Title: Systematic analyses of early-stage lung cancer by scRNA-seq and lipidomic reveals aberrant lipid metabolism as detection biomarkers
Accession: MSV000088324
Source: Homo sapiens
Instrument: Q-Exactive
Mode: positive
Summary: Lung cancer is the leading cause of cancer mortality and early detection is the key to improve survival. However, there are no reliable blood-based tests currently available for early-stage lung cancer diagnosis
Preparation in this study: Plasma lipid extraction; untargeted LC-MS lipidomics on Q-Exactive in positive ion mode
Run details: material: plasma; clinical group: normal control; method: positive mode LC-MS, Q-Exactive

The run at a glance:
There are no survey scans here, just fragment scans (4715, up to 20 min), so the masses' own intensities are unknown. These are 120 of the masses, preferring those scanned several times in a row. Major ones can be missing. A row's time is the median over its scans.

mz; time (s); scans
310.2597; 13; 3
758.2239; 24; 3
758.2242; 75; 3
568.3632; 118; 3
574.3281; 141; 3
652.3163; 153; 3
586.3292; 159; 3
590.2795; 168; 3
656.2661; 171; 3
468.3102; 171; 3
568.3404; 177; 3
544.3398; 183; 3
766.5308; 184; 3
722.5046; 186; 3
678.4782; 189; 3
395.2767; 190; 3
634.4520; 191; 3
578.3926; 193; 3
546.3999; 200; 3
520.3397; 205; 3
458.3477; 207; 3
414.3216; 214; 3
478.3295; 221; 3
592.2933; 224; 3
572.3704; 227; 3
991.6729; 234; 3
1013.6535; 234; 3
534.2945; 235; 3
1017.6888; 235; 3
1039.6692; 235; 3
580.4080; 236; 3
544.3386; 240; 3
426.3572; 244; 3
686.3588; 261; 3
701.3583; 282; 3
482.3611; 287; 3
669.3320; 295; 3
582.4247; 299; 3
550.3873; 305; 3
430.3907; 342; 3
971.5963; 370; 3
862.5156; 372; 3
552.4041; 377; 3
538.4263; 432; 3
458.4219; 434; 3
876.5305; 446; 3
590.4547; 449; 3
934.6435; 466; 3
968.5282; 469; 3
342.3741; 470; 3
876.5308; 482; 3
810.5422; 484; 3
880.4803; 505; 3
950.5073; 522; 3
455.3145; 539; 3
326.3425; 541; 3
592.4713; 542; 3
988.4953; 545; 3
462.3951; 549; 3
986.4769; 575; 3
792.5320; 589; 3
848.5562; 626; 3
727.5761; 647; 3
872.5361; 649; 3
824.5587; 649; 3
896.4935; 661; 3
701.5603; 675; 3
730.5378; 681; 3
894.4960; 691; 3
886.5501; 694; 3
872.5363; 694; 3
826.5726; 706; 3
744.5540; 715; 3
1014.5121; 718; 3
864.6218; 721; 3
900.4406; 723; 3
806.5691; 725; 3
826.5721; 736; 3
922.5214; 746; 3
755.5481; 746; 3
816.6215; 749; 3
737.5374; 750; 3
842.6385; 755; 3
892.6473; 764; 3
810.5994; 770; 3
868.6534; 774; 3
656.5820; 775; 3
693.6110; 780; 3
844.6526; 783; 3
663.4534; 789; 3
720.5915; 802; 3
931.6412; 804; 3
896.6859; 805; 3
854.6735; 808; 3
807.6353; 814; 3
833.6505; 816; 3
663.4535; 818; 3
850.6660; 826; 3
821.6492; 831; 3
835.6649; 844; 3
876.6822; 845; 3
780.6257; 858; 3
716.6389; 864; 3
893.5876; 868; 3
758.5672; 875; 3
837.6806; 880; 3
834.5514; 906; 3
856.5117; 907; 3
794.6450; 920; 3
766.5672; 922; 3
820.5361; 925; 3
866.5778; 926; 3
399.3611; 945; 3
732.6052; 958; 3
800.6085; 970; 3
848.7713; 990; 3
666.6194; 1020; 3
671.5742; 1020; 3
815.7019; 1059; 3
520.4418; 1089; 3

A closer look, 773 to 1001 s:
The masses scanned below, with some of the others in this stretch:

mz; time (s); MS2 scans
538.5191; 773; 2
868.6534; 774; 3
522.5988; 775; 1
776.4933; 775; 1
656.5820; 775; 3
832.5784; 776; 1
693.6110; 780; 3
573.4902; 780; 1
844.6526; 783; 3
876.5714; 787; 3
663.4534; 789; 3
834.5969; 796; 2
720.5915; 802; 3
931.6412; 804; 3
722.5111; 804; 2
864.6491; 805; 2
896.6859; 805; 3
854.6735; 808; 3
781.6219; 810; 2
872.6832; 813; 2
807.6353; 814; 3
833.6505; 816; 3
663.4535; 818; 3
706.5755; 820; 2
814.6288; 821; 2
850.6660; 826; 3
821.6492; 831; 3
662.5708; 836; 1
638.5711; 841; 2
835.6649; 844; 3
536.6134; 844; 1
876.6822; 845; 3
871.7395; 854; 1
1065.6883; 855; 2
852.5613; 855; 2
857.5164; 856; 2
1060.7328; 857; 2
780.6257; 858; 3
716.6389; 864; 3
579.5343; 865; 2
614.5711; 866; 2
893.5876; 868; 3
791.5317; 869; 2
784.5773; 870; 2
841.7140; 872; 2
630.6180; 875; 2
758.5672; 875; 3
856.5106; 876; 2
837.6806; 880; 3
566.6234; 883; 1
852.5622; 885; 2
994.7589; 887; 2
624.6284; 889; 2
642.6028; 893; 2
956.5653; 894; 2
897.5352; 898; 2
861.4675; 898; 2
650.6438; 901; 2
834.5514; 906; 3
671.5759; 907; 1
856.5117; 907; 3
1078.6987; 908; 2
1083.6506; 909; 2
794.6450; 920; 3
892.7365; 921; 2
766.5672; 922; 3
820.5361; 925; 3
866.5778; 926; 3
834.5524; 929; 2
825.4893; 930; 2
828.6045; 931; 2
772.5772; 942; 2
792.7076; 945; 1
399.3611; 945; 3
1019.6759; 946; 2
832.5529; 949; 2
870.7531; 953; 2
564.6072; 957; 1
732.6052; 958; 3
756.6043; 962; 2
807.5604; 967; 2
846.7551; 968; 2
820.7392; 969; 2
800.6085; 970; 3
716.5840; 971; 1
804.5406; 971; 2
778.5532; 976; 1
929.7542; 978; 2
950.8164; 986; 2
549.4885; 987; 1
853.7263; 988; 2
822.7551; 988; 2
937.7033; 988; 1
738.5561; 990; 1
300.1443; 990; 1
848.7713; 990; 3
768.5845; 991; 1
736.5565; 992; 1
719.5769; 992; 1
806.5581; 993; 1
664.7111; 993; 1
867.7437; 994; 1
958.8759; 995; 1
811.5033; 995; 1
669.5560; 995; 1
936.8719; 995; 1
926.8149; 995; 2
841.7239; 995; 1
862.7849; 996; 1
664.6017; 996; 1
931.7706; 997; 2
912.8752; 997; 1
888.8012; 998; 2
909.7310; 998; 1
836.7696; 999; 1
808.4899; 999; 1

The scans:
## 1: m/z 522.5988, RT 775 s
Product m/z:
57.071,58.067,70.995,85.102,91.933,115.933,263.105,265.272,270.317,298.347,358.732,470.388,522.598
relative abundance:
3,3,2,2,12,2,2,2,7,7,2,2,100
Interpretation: The ion is C36H76N+. A better scan would help confirm this.

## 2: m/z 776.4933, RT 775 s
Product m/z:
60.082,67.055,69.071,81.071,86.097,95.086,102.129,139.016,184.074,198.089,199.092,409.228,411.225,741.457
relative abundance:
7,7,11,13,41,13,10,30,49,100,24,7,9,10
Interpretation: Losses from the precursor: H2O + NH3 to 741.457. Low-mass fragments fit 102.129 C6H16N+, 95.086 C7H11+, 86.097 C5H12N+, 81.071 C6H9+, 69.071 C5H9+.

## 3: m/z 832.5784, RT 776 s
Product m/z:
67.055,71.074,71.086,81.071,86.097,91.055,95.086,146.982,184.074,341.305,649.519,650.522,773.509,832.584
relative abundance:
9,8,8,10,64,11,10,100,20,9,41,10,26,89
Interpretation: Losses from the precursor: C3H9N to 773.509. Fragment formulas: 146.982 C2H5NaO4P+, 86.097 C5H12N+. C46H84NNaO8P+; most likely C46H84NO8P as [M+Na]+. No structure assigned. Confidence 0.85. Likely class: Glycerophospholipids.

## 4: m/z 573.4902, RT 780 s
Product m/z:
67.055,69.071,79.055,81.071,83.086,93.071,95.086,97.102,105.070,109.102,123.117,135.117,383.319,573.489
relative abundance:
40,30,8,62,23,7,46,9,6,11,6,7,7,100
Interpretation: Ion formula probably C33H66NO6+.

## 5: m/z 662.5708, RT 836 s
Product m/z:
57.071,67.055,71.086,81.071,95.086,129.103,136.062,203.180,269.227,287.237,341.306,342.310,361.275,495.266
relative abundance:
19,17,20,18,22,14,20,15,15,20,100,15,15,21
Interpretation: Fragments: 341.306 C21H41O3+, 287.237 C20H31O+, 95.086 C7H11+. The ion is C41H76NO5+. Confidence 0.99. Likely class: Glycerolipids.

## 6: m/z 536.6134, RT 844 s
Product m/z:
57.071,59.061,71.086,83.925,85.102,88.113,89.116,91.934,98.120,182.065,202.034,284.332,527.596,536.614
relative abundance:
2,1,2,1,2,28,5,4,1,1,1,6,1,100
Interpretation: Fragments: 284.332 C19H42N+, 88.113 C5H14N+, 71.086 C5H11+, 57.071 C4H9+. The ion is C37H78N+. Confidence 0.95. Likely class: Organonitrogen compounds.

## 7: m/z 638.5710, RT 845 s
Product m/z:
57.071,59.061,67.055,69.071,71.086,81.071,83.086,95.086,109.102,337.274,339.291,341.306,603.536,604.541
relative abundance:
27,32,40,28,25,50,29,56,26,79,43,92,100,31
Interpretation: The ion is C39H76NO5+. Confidence 1.00. Likely class: Glycerolipids.

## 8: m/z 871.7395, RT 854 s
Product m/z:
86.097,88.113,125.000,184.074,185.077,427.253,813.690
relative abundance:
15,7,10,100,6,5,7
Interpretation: Low-mass fragments fit 88.113 C5H14N+, 86.097 C5H12N+.

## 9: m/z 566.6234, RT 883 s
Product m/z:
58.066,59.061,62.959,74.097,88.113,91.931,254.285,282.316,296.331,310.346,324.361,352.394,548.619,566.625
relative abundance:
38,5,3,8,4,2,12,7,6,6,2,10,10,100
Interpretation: Fragments: 548.619 C38H78N+, 352.394 C24H50N+, 282.316 C19H40N+, 254.285 C17H36N+, 74.097 C4H12N+, 58.066 C3H8N+. The ion is C38H80NO+. Confidence 0.95.

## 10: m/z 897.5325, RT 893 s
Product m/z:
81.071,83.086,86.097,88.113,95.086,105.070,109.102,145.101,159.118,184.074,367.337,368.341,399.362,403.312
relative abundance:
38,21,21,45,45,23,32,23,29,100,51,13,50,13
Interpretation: Low-mass fragments fit 159.118 C12H15+, 109.102 C8H13+, 95.086 C7H11+, 88.113 C5H14N+, 81.071 C6H9+.

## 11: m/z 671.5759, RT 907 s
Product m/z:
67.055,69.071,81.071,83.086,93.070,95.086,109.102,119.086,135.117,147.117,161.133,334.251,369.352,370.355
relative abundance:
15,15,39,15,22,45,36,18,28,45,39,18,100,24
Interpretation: The ion is C42H80KO3+. Another ion of the same compound would help confirm this. Confidence 0.93.

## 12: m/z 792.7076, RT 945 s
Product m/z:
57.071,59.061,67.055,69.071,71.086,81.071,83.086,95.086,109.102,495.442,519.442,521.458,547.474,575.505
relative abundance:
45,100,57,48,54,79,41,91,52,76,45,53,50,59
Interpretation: Peaks explained: 495.442 C31H59O4+, 95.086 C7H11+, 81.071 C6H9+. The ion is C49H94NO6+. Confidence 0.99. Likely class: Glycerolipids.

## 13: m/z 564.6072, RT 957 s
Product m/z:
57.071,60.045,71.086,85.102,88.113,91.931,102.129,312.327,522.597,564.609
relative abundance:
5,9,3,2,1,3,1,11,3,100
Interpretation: Losses from the precursor: C2H2O to 522.597. [M+H]+ of C38H77NO; a weak lead is N,N-dioctadecylacetamide, CCCCCCCCCCCCCCCCCCN(CCCCCCCCCCCCCCCCCC)C(C)=O or something close to it. Confidence 0.65. Likely class: Carboxylic acids and derivatives.

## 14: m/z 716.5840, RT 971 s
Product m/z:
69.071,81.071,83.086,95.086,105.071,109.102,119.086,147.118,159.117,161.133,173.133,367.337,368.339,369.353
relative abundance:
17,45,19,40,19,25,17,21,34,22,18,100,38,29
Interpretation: Ranked ion formulas (unconfirmed): C44H78NO6+ 0.62. Top candidate: [M+NH4]+ of C44H74O6. Under C44H78NO6+: fragment formulas: 367.337 C27H43+, 81.071 C6H9+.

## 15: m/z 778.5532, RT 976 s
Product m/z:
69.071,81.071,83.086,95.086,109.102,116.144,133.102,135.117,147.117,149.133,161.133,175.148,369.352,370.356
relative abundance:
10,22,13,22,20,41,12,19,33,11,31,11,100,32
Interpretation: Ion formula probably C41H81NO10P+. This spectrum alone may not be enough to confirm it. Confidence 0.52.

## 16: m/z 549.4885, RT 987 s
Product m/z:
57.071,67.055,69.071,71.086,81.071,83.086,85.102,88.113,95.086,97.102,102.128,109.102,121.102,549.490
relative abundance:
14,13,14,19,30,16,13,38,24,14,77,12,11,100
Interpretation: The ion is C35H65O4+. Confidence 0.98. Likely class: Glycerolipids. A better scan would help confirm this.

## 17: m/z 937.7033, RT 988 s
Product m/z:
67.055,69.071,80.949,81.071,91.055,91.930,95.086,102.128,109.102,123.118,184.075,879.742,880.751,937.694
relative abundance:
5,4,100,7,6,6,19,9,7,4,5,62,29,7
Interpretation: Low-mass fragments fit 109.102 C8H13+, 102.128 C6H16N+, 95.086 C7H11+, 91.055 C7H7+, 81.071 C6H9+.

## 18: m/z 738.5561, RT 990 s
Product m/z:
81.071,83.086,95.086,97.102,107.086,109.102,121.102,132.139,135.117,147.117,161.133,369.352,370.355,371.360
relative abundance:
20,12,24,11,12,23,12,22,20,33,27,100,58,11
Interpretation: Low-mass fragments fit 132.139 C7H18NO+, 109.102 C8H13+, 95.086 C7H11+, 83.086 C6H11+, 81.071 C6H9+.

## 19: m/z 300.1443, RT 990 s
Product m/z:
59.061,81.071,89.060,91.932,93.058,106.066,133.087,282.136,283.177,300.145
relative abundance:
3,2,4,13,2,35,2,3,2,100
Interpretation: Low-mass fragments fit 106.066 C7H8N+, 89.060 C4H9O2+, 81.071 C6H9+, 59.061 C2H7N2+.

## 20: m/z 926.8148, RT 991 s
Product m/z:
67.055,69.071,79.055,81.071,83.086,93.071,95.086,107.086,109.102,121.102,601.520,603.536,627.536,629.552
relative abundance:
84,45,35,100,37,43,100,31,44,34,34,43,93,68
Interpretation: [M+NH4]+ of TG 56:5, C59H104O6 (rule-based lipid annotation).

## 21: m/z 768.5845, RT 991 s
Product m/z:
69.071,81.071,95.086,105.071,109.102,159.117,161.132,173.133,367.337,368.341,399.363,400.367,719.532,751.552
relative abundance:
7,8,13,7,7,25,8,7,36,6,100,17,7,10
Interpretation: Ion formula probably C40H82NO12+. This spectrum alone may not be enough to confirm it. Confidence 0.58.
Ranked candidates for C40H78O12 [M+NH4]+: CCCCCCCCCCCC(=O)OCCOCCOCCOCCOCCOCCOCCOCCOCCOC(=O)CCCCCCCCC, p=23%; none of these, p=77%

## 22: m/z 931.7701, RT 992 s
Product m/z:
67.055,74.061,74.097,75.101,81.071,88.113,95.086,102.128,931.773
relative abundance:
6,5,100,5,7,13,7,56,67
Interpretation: Appears at about the same time as scan 20, and together they fit one molecule, C59H104O6, as [M+NH4]+ there and [M+Na]+ here. The ion is then C59H104NaO6+.

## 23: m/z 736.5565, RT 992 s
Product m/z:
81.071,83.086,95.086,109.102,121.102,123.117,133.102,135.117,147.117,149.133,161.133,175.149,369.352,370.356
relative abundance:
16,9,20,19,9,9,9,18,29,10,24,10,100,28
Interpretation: Low-mass fragments fit 109.102 C8H13+, 95.086 C7H11+, 83.086 C6H11+, 81.071 C6H9+.

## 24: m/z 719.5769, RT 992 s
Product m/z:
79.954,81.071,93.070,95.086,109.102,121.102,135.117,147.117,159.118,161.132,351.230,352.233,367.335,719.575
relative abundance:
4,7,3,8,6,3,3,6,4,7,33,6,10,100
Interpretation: Probably CE 22:6, C49H76O2, as [M+Na]+. Confidence 0.80.

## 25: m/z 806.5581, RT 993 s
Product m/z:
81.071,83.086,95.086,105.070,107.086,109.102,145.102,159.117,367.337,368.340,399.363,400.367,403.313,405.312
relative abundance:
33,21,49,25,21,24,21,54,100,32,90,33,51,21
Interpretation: Low-mass fragments fit 109.102 C8H13+, 105.070 C8H9+, 95.086 C7H11+, 83.086 C6H11+, 81.071 C6H9+.

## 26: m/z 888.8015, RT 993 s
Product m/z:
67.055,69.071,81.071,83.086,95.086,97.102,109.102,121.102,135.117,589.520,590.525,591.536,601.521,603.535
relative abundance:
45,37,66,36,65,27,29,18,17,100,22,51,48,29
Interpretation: Fragment formulas: 601.521 C39H69O4+, 591.536 C38H71O4+, 589.520 C38H69O4+, 95.086 C7H11+, 81.071 C6H9+, 67.055 C5H7+. triacylglycerol; TG 53:3; C56H102O6; [M+NH4]+.

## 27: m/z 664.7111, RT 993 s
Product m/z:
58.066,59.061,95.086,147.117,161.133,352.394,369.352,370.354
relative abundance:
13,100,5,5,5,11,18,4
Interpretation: Low-mass fragments fit 59.061 C2H7N2+, 58.066 C3H8N+.

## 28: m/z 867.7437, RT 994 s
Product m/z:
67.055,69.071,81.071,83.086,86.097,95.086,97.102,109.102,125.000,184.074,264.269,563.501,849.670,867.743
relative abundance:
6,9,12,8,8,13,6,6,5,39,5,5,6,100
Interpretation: Low-mass fragments fit 95.086 C7H11+, 86.097 C5H12N+, 83.086 C6H11+, 81.071 C6H9+, 69.071 C5H9+.

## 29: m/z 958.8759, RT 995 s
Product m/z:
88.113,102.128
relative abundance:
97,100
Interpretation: Ion formula probably C61H116NO6+. A better scan would help confirm this. Confidence 0.82.

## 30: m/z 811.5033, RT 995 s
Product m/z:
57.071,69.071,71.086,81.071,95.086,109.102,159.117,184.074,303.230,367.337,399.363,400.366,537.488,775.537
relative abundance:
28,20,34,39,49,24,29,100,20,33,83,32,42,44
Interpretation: Low-mass fragments fit 109.102 C8H13+, 95.086 C7H11+, 81.071 C6H9+, 71.086 C5H11+, 57.071 C4H9+.

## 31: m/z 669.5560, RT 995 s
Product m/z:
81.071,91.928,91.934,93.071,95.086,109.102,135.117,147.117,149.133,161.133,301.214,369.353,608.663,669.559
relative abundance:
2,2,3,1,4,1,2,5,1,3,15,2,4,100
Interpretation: Tentatively the lipid CE 18:3 (C45H74O2, [M+Na]+). Confidence 0.52.

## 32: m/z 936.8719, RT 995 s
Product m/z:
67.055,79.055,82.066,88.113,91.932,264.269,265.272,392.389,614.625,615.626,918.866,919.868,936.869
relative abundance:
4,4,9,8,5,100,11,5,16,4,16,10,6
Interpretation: Losses from the precursor: H2O to 918.866. Low-mass fragments fit 88.113 C5H14N+, 82.066 C5H8N+.

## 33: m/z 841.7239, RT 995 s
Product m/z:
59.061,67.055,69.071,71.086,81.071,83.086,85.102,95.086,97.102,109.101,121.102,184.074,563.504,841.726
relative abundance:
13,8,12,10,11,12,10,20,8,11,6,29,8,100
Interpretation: Low-mass fragments fit 95.086 C7H11+, 83.086 C6H11+, 81.071 C6H9+, 69.071 C5H9+, 59.061 C2H7N2+.

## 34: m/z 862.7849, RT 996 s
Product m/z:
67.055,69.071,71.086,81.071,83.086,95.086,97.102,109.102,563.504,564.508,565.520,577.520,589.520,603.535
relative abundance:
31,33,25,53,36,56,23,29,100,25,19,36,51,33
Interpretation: Level 3: TG 51:2 | C54H100O6 | [M+NH4]+.

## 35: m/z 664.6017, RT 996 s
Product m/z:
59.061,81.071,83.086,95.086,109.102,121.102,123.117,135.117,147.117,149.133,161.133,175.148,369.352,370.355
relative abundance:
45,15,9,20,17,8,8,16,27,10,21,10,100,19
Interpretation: Comes out with scan 31, and together they fit one molecule, C45H74O2, as [M+Na]+ there and [M+NH4]+ here. Level 3: CE 18:3 | C45H74O2 | [M+NH4]+. Double-bond position and branching are not determined.

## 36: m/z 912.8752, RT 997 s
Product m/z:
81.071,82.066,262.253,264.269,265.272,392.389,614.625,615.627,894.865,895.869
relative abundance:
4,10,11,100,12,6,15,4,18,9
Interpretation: Losses from the precursor: H2O to 894.865. Ion formula probably C60H114NO4+. Confidence 0.59.

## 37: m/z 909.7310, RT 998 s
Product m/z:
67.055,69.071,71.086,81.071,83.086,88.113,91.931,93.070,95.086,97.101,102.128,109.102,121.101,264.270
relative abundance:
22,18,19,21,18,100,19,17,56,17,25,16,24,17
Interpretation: Appears at about the same time as scan 26, and together they fit one molecule, C56H102O6, as [M+NH4]+ there and [M+K]+ here. The ion is then C56H102KO6+.

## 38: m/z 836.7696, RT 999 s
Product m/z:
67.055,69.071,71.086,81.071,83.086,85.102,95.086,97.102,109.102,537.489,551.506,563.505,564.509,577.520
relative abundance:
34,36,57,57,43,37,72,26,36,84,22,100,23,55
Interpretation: Level 3: TG 49:1 | C52H98O6 | [M+NH4]+.

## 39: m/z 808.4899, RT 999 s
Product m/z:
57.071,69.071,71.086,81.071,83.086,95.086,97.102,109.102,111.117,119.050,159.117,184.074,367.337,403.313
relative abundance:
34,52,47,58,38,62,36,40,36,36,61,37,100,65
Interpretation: Low-mass fragments fit 109.102 C8H13+, 95.086 C7H11+, 81.071 C6H9+, 71.086 C5H11+, 69.071 C5H9+.

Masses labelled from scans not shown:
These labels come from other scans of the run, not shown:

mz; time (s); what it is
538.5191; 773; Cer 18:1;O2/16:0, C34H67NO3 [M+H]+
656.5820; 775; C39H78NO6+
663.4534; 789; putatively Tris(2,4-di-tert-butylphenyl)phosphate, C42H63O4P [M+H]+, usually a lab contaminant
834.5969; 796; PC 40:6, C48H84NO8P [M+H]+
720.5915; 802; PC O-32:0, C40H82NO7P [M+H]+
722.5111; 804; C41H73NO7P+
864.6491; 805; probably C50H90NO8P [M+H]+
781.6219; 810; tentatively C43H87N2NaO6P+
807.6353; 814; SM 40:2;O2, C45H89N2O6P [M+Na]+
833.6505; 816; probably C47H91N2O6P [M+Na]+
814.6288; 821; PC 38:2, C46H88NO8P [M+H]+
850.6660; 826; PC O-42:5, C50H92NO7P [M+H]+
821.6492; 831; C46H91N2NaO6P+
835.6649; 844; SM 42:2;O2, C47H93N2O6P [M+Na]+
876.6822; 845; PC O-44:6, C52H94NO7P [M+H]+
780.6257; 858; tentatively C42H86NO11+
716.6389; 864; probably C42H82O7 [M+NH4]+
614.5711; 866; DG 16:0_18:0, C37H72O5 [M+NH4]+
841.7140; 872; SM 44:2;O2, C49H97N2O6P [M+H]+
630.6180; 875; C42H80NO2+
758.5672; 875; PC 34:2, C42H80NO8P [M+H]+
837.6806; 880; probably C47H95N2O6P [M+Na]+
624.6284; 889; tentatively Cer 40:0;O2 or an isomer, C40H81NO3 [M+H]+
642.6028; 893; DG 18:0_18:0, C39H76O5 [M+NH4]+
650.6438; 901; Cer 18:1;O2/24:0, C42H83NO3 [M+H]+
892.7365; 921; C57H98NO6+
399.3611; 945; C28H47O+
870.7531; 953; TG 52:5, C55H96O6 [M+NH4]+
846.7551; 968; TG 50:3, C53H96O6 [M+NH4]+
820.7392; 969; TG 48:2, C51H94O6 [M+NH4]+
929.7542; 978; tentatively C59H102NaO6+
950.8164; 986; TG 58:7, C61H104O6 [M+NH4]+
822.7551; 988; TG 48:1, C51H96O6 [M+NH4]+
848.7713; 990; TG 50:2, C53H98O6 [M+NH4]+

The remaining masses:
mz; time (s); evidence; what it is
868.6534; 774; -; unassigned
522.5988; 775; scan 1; probably C36H76N+
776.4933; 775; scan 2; unassigned
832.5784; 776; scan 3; probably C46H84NO8P [M+Na]+
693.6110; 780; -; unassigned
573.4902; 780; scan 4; perhaps an isotope peak of C33H66NO6+
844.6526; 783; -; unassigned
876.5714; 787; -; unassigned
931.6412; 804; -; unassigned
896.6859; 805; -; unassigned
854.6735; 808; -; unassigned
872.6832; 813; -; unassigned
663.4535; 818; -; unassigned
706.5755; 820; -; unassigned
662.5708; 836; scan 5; C41H76NO5+
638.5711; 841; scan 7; C39H76NO5+
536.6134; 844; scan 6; C37H78N+
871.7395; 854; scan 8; unassigned
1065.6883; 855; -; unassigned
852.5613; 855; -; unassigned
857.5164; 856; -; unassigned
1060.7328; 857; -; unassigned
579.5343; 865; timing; probably [M+H-H2O]+ of the molecule that gives 614.5711 (DG 16:0_18:0)
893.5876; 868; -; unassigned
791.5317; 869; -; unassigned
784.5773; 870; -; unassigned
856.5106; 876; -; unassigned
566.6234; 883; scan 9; C38H80NO+
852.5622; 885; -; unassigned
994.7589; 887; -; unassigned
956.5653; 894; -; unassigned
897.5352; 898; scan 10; unassigned
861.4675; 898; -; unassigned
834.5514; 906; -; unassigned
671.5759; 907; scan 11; probably C42H80KO3+
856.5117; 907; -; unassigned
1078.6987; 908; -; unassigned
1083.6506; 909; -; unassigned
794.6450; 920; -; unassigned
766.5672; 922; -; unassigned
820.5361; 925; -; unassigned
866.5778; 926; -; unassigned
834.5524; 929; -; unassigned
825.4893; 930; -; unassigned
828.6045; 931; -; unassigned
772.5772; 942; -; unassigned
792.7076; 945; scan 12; C49H94NO6+
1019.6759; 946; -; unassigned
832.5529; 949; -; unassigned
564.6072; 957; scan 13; tentatively N,N-dioctadecylacetamide or an isomer, C38H77NO [M+H]+
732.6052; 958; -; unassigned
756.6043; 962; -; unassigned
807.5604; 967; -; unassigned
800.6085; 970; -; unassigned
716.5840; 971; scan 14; unassigned
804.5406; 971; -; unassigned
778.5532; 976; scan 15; tentatively C41H81NO10P+
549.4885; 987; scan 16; probably C35H65O4+
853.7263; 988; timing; probably [M+Na]+ of the molecule that gives 848.7713 (TG 50:2)
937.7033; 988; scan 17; unassigned
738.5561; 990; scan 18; unassigned
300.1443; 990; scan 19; unassigned
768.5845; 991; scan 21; tentatively C40H82NO12+
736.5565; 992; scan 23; unassigned
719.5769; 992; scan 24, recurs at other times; likely CE 22:6, C49H76O2 [M+Na]+ (perhaps background, or a peak's tail)
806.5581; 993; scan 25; unassigned
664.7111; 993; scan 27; unassigned
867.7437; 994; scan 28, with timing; probably [M+Na]+ of the molecule that gives 862.7849 (TG 51:2)
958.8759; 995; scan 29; tentatively C61H116NO6+
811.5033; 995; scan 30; unassigned
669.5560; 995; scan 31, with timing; probably [M+Na]+ of the molecule that gives 664.6017 (CE 18:3)
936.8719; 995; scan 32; unassigned
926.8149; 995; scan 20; TG 56:5, C59H104O6 [M+NH4]+
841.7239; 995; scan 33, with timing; probably [M+Na]+ of the molecule that gives 836.7696 (TG 49:1)
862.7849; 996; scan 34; TG 51:2, C54H100O6 [M+NH4]+
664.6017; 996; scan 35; CE 18:3, C45H74O2 [M+NH4]+
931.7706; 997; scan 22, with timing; probably [M+Na]+ of the molecule that gives 926.8149 (TG 56:5)
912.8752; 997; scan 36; tentatively C60H114NO4+
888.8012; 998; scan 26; TG 53:3, C56H102O6 [M+NH4]+
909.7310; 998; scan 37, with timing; probably [M+K]+ of the molecule that gives 888.8012 (TG 53:3)
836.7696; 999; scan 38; TG 49:1, C52H98O6 [M+NH4]+
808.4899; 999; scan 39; unassigned

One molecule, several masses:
- At 866 s, 2 masses probably come from one molecule, DG 16:0_18:0 (C37H72O5): 614.5711 [M+NH4]+ and 579.5343 [M+H-H2O]+.
- At 990 s, 2 masses probably come from one molecule, TG 50:2 (C53H98O6): 848.7713 [M+NH4]+ and 853.7263 [M+Na]+.
- At 995 s, 2 masses probably come from one molecule, TG 56:5 (C59H104O6): 926.8149 [M+NH4]+ and 931.7706 [M+Na]+.
- At 996 s, 2 masses probably come from one molecule, TG 51:2 (C54H100O6): 862.7849 [M+NH4]+ and 867.7437 [M+Na]+.
- At 996 s, 2 masses probably come from one molecule, CE 18:3 (C45H74O2): 664.6017 [M+NH4]+ and 669.5560 [M+Na]+.
- At 998 s, 2 masses probably come from one molecule, TG 53:3 (C56H102O6): 888.8012 [M+NH4]+ and 909.7310 [M+K]+.
- At 999 s, 2 masses probably come from one molecule, TG 49:1 (C52H98O6): 836.7696 [M+NH4]+ and 841.7239 [M+Na]+.